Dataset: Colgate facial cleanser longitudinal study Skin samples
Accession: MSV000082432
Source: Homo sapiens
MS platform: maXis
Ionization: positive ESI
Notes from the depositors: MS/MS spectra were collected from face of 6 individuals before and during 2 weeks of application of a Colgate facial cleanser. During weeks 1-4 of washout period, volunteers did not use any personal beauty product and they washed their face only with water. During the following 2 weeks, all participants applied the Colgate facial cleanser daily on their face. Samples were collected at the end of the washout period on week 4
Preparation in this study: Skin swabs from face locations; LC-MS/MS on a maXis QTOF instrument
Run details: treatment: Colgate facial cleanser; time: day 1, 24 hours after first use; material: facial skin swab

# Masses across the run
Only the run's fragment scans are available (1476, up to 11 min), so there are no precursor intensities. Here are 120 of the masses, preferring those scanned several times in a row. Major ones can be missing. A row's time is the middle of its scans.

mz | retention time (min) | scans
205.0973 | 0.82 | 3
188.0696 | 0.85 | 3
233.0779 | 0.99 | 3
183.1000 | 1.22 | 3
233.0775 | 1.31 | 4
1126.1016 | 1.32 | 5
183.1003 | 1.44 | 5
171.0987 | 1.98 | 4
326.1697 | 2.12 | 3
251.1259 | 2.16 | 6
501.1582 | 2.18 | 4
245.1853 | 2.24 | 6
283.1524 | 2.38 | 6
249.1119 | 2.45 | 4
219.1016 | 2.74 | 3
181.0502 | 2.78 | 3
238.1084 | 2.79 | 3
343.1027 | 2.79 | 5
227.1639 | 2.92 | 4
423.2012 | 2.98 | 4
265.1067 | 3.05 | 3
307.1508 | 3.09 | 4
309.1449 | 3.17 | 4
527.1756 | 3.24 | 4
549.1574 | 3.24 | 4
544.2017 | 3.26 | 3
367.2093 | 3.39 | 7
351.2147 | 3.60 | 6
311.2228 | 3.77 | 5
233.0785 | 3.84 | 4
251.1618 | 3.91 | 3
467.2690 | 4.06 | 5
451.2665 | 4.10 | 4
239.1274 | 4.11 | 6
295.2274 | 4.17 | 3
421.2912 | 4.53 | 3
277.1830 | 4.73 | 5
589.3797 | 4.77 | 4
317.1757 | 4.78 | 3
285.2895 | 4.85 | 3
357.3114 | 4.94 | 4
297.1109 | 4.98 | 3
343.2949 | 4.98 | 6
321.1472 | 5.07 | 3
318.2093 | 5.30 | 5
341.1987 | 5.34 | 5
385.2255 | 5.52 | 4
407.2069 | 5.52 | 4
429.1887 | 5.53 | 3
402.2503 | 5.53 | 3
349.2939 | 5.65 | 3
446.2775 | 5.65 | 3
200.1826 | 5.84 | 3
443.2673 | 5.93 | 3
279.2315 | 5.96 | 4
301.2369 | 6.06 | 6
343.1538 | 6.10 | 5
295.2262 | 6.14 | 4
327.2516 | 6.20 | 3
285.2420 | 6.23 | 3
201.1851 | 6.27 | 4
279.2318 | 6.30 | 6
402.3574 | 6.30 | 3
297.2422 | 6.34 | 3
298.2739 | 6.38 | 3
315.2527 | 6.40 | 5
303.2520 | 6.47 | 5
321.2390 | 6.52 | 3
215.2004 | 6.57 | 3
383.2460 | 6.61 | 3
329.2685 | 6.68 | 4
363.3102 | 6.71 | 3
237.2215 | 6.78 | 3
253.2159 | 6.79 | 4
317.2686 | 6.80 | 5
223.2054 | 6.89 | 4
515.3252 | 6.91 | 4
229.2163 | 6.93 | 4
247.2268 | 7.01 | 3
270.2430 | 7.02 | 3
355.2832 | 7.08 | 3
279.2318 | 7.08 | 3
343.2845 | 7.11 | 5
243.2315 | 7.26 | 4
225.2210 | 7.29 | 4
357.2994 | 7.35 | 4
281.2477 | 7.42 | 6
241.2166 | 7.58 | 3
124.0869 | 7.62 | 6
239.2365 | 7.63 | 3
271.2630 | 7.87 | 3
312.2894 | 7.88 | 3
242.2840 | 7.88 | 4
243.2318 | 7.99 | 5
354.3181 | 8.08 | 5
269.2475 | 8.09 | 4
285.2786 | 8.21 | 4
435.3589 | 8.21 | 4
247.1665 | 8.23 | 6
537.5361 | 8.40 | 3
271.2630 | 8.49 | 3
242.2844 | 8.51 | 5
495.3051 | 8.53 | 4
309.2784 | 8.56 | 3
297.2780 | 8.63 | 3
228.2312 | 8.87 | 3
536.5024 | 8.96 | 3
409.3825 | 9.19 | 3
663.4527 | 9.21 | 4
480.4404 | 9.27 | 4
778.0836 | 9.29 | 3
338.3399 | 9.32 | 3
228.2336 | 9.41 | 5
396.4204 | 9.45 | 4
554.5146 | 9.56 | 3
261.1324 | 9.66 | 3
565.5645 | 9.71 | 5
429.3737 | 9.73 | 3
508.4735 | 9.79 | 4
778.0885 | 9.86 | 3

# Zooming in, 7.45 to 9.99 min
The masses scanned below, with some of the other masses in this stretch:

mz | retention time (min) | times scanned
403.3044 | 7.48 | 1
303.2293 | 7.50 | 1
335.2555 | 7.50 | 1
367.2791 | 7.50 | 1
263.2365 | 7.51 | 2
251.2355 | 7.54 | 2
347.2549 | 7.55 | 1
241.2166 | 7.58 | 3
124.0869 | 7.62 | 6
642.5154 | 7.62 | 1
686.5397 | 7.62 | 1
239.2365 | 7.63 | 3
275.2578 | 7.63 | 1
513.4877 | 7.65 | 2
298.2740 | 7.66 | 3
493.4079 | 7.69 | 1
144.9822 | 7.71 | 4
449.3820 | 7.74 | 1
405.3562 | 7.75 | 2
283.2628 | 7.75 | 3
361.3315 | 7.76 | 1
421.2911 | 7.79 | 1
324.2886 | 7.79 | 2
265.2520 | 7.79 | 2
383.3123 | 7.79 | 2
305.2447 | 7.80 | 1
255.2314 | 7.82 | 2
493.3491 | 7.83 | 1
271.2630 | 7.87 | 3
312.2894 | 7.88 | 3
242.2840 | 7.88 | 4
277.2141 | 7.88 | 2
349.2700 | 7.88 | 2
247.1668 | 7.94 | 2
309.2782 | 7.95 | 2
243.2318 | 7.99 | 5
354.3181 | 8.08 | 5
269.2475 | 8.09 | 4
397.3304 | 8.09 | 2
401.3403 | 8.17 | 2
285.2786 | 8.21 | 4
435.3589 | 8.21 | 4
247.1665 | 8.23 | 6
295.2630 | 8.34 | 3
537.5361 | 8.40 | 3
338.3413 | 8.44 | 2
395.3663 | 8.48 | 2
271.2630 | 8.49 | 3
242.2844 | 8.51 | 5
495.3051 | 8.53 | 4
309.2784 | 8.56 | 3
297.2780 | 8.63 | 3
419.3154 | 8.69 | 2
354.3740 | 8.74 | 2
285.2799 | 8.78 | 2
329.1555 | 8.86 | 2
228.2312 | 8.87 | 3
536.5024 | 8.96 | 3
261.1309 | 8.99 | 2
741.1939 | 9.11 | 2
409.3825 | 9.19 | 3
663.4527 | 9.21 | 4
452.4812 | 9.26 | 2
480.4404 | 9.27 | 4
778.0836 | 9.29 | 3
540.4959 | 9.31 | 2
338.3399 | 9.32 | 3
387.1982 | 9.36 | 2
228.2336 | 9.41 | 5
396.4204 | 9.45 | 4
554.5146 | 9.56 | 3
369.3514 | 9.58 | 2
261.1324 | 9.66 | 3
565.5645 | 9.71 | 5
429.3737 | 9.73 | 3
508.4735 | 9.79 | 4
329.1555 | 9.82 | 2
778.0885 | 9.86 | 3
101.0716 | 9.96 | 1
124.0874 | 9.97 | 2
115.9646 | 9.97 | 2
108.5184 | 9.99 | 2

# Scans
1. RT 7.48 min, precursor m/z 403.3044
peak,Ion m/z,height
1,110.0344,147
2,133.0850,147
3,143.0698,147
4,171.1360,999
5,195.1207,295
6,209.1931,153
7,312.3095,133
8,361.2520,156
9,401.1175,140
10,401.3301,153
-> The ion is C22H43O6+. This scan alone may not settle the call. Some main peaks are unassigned, so the spectrum may be mixed.

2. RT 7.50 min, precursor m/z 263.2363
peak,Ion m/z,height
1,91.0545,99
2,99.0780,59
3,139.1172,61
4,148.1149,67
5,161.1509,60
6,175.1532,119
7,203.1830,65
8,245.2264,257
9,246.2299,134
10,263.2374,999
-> Likely formula C18H30O ([M+H]+, ion C18H31O+).

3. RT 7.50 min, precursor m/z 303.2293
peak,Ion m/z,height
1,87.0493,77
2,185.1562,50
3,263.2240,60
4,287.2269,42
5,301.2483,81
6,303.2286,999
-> The ion is C18H32NaO2+. This ion alone may not settle the call.

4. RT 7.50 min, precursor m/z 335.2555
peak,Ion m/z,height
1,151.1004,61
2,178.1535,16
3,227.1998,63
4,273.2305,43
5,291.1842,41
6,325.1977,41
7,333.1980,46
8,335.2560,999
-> Tentative composition C21H35O3+. This scan alone may not settle the call.

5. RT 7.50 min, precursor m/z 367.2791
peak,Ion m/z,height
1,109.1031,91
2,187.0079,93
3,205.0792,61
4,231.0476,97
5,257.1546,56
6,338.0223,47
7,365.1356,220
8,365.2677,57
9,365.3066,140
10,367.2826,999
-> The ion is C20H40NaO4+. This ion alone may not settle the call.

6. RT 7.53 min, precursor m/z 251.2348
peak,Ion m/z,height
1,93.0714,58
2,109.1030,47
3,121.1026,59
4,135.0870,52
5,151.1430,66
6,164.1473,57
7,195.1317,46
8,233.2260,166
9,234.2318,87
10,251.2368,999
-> The ion is C17H31O+. This scan alone may not settle the call.

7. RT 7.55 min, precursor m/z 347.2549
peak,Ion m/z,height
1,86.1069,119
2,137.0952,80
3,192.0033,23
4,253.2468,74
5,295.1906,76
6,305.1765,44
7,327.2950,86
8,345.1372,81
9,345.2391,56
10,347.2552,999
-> Tentative composition C20H36NaO3+. This ion alone may not settle the call.

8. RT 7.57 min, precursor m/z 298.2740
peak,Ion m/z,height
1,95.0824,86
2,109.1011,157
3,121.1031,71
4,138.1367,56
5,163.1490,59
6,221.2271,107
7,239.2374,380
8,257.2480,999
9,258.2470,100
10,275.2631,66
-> The ion is C18H36NO2+.
Assigned peaks:
257.2480 C16H33O2+ (C2H3N lost)
239.2374 C16H31O+ (C2H5NO lost)
221.2271 C16H29+ (C2H7NO2 lost)
163.1490 C12H19+
109.1011 C8H13+ (C10H23NO2 lost)

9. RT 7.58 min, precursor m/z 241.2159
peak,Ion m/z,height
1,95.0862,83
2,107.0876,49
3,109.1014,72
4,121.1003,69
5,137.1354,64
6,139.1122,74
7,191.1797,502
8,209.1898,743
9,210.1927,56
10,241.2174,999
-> A weak lead: FA 14:1 methyl ester, C15H28O2, [M+H]+.
Assigned peaks:
241.2174 C15H29O2+ precursor
209.1898 C14H25O+ (CH4O lost)
191.1797 C14H23+
139.1122 C9H15O+ (C6H14O lost)
121.1003 C9H13+
109.1014 C8H13+ (C7H16O2 lost)
95.0862 C7H11+ (C8H18O2 lost)

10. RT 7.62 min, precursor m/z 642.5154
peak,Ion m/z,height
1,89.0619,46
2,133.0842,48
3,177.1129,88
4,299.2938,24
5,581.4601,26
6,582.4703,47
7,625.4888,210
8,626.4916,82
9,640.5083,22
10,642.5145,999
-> Likely formula C33H68O10 ([M+NH4]+, ion C33H72NO10+). Likely class: Organooxygen compounds. This scan alone may not settle the call.
Possible structures for C33H68O10 [M+NH4]+ (probability):
CCCCCCCCCCCCCCCOCCOCCOCCOCCOCCOCCOCCOCCOCCO (0.28)
other (0.72)
Assigned peaks:
642.5145 C33H72NO10+ precursor
625.4888 C33H69O10+ (NH3 lost)
581.4601 C31H65O9+ (C2H7NO lost)
299.2938 C19H39O2+
177.1129 C8H17O4+

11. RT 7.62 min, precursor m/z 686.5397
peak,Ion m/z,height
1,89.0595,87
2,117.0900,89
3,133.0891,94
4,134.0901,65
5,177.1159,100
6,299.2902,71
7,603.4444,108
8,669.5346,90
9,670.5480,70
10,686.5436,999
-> The ion is C35H76NO11+. This scan alone may not settle the call.

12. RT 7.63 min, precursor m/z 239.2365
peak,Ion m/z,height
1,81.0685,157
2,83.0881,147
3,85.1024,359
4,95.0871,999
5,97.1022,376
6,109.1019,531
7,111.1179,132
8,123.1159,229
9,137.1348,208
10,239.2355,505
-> The ion is C16H31O+. This scan alone may not settle the call.

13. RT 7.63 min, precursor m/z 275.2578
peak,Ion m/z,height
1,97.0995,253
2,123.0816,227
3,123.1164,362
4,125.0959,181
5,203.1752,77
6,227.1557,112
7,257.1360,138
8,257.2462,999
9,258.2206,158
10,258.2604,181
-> Tentative composition C16H35O3+.
Possible structures for C16H34O3 [M+H]+ (probability):
6-(1-hydroxypentyl)undecane-5,7-diol, CCCCC(O)C(C(O)CCCC)C(O)CCCC (0.13)
other (0.87)
Assigned peaks:
257.2462 C16H33O2+ (H2O lost)
125.0959 C8H13O+
123.1164 C9H15+

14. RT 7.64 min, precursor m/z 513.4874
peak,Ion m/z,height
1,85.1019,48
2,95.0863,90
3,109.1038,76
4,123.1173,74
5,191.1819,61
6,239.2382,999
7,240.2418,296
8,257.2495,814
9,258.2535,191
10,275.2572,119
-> The ion is C32H65O4+.

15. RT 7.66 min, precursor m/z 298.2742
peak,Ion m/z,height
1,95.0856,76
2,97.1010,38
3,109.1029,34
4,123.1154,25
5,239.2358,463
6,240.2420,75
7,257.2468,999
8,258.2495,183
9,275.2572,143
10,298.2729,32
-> The ion is C18H36NO2+.
Assigned peaks:
298.2729 C18H36NO2+ precursor
257.2468 C16H33O2+ (C2H3N lost)
239.2358 C16H31O+ (C2H5NO lost)
95.0856 C7H11+

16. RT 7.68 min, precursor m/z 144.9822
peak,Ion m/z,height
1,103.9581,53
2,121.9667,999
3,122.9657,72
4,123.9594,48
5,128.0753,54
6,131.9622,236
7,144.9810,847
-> Likely inorganic or metal-containing ion.

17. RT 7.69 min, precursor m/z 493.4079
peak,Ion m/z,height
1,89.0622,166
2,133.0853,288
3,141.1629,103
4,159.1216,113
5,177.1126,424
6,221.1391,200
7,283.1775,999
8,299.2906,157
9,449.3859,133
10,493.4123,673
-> Tentative composition C27H57O7+. This scan alone may not settle the call.

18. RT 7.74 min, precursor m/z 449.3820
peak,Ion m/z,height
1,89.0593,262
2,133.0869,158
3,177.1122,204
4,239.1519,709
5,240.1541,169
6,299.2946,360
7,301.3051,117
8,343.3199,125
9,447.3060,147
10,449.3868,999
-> Tentative composition C25H53O6+. This scan alone may not settle the call.

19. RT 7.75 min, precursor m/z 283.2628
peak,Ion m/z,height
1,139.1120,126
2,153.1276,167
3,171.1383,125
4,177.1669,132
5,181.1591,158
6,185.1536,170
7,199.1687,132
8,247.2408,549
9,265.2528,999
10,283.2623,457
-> The ion is C18H35O2+.
Assigned peaks:
283.2623 C18H35O2+ precursor
265.2528 C18H33O+ (H2O lost)
247.2408 C18H31+ (2 H2O lost)
199.1687 C12H23O2+ (C6H12 lost)
185.1536 C11H21O2+ (C7H14 lost)
181.1591 C12H21O+ (C6H14O lost)
171.1383 C10H19O2+ (C8H16 lost)
153.1276 C10H17O+ (C8H18O lost)
139.1120 C9H15O+ (C9H20O lost)

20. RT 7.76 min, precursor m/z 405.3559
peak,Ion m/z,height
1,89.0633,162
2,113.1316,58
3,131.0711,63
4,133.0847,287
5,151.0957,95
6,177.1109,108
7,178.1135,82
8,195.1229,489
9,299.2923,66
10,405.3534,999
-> Likely formula C23H48O5 ([M+H]+, ion C23H49O5+). This scan alone may not settle the call.
Assigned peaks:
405.3534 C23H49O5+ precursor
299.2923 C19H39O2+ (C4H10O3 lost)
195.1229 C8H19O5+
151.0957 C6H15O4+
131.0711 C6H11O3+
113.1316 C8H17+

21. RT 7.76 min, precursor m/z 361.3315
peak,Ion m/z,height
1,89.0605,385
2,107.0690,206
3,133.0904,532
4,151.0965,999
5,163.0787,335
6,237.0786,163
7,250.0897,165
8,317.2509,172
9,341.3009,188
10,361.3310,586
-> Likely formula C21H44O4 ([M+H]+, ion C21H45O4+).

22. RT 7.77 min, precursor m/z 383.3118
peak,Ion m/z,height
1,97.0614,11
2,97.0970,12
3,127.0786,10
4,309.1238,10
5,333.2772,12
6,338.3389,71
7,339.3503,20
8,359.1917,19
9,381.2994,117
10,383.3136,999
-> Comes out with scan 21, and the two masses fit one molecule, C21H44O4, as [M+H]+ there and [M+Na]+ here. Without that clue: Tentative composition C23H43O4+. This scan alone may not settle the call.

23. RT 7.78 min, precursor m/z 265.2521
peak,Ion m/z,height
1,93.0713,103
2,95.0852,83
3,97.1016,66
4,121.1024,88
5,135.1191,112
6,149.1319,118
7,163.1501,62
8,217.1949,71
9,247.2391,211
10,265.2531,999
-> The ion is C18H33O+. This scan alone may not settle the call.

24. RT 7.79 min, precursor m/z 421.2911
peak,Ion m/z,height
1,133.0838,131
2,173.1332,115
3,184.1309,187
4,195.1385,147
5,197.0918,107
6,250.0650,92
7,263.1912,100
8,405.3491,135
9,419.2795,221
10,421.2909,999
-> The ion is C23H42NaO5+. This ion alone may not settle the call.

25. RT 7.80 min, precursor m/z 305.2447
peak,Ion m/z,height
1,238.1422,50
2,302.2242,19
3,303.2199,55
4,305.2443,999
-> Tentative composition C18H34NaO2+.

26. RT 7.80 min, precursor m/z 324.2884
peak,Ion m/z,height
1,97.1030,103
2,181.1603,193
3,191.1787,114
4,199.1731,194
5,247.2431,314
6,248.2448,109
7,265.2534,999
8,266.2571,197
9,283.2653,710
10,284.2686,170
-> The ion is C20H38NO2+. This scan alone may not settle the call.

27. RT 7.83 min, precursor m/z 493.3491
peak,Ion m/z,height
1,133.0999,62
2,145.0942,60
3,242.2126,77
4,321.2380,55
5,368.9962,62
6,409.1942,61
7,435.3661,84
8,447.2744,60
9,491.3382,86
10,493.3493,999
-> Tentative composition C27H50NaO6+. This ion alone may not settle the call.

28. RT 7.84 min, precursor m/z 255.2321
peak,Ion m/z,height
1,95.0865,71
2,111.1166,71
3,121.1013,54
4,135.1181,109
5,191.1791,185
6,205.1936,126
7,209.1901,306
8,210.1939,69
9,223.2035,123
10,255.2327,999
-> The ion is C16H31O2+. Likely class: Fatty Acyls.
Assigned peaks:
255.2327 C16H31O2+ precursor
223.2035 C15H27O+ (CH4O lost)
209.1901 C14H25O+ (C2H6O lost)
205.1936 C15H25+
191.1791 C14H23+
121.1013 C9H13+
111.1166 C8H15+ (C8H16O2 lost)
95.0865 C7H11+ (C9H20O2 lost)

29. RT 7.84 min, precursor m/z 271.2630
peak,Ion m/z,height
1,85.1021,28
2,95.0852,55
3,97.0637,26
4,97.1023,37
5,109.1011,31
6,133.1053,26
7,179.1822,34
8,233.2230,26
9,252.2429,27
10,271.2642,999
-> Tentative composition C17H35O2+.

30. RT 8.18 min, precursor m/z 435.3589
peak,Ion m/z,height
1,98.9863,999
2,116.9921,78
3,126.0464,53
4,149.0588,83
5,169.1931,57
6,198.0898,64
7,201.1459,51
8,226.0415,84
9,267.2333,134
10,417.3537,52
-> Tentative composition C24H52O4P+. Some main peaks are unassigned, so the spectrum may be mixed.

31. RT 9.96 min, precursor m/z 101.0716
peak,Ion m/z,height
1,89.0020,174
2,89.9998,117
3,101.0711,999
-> Tentative composition C4H9N2O+.

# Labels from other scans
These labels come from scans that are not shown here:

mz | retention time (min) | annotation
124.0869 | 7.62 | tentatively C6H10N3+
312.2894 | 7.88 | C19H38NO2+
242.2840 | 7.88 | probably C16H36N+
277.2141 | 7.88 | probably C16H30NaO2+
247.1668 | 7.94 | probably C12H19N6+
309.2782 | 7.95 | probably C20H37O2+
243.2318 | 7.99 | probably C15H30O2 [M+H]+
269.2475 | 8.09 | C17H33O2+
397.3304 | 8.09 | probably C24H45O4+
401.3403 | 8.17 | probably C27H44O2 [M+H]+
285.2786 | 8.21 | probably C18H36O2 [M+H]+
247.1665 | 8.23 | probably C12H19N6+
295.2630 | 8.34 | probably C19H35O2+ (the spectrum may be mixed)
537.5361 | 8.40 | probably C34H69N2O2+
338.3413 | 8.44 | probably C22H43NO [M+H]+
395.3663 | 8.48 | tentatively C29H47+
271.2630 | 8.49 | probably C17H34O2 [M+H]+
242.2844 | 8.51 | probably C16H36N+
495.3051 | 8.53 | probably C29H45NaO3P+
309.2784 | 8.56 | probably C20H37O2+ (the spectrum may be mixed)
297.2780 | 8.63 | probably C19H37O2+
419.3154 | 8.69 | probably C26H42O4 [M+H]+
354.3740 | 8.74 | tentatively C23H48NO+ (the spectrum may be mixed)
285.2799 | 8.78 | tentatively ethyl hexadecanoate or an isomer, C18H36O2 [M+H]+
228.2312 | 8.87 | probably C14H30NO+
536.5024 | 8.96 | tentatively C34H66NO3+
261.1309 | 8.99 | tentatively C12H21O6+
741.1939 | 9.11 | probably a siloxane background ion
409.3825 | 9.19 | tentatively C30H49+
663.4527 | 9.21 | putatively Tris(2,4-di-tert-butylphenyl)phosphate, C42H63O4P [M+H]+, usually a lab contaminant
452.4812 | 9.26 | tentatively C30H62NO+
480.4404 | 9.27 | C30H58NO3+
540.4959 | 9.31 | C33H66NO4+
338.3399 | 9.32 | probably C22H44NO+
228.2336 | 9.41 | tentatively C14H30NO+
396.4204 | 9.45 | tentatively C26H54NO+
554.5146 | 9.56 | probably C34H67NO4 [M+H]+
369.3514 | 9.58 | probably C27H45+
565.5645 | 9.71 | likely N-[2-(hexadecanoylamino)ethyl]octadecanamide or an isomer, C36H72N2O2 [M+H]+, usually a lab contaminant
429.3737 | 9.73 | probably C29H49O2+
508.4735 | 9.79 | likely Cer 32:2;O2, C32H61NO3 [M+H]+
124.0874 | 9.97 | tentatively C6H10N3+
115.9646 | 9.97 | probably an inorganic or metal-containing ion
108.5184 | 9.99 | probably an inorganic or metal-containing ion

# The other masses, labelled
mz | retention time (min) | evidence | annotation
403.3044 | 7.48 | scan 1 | probably C22H43O6+ (the spectrum may be mixed)
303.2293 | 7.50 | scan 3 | probably C18H32NaO2+
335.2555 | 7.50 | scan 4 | tentatively C21H35O3+
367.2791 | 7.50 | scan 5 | probably C20H40NaO4+
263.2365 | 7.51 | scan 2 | probably C18H30O [M+H]+
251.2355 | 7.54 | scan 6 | probably C17H31O+
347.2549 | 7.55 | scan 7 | tentatively C20H36NaO3+
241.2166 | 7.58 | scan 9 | tentatively FA 14:1 methyl ester, C15H28O2 [M+H]+
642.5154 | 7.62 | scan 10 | probably C33H68O10 [M+NH4]+
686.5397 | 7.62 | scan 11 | probably C35H76NO11+
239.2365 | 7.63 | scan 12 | probably C16H31O+
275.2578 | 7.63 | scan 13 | tentatively C16H35O3+
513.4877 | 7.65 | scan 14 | probably C32H65O4+
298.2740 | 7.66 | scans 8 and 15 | C18H36NO2+
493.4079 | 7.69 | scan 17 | tentatively C27H57O7+, in a PEG-type series, so probably a contaminant
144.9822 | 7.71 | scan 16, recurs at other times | probably an inorganic or metal-containing ion (perhaps background, or a peak's tail)
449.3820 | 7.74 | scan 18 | tentatively C25H53O6+, in a PEG-type series, so probably a contaminant
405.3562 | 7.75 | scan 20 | probably C23H48O5 [M+H]+, in a PEG-type series, so probably a contaminant
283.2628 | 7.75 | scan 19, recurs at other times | C18H35O2+ (perhaps background, or a peak's tail)
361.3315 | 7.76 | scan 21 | probably C21H44O4 [M+H]+, in a PEG-type series, so probably a contaminant
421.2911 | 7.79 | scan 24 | probably C23H42NaO5+
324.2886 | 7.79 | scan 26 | probably C20H38NO2+
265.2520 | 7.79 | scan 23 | probably C18H33O+
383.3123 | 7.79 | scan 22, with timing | tentatively C23H43O4+, though it may just be [M+Na]+ of the molecule that gives 361.3315 (C21H44O4)
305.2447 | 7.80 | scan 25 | tentatively C18H34NaO2+
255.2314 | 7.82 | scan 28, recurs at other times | C16H31O2+ (perhaps background, or a peak's tail)
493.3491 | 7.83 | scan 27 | tentatively C27H50NaO6+
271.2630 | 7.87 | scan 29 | tentatively C17H35O2+
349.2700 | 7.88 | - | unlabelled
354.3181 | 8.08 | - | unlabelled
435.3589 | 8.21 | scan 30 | tentatively C24H52O4P+ (the spectrum may be mixed)
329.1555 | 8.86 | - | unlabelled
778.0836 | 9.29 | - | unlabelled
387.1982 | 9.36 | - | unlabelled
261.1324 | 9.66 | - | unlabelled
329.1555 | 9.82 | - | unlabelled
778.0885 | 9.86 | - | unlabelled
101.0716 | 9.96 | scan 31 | tentatively C4H9N2O+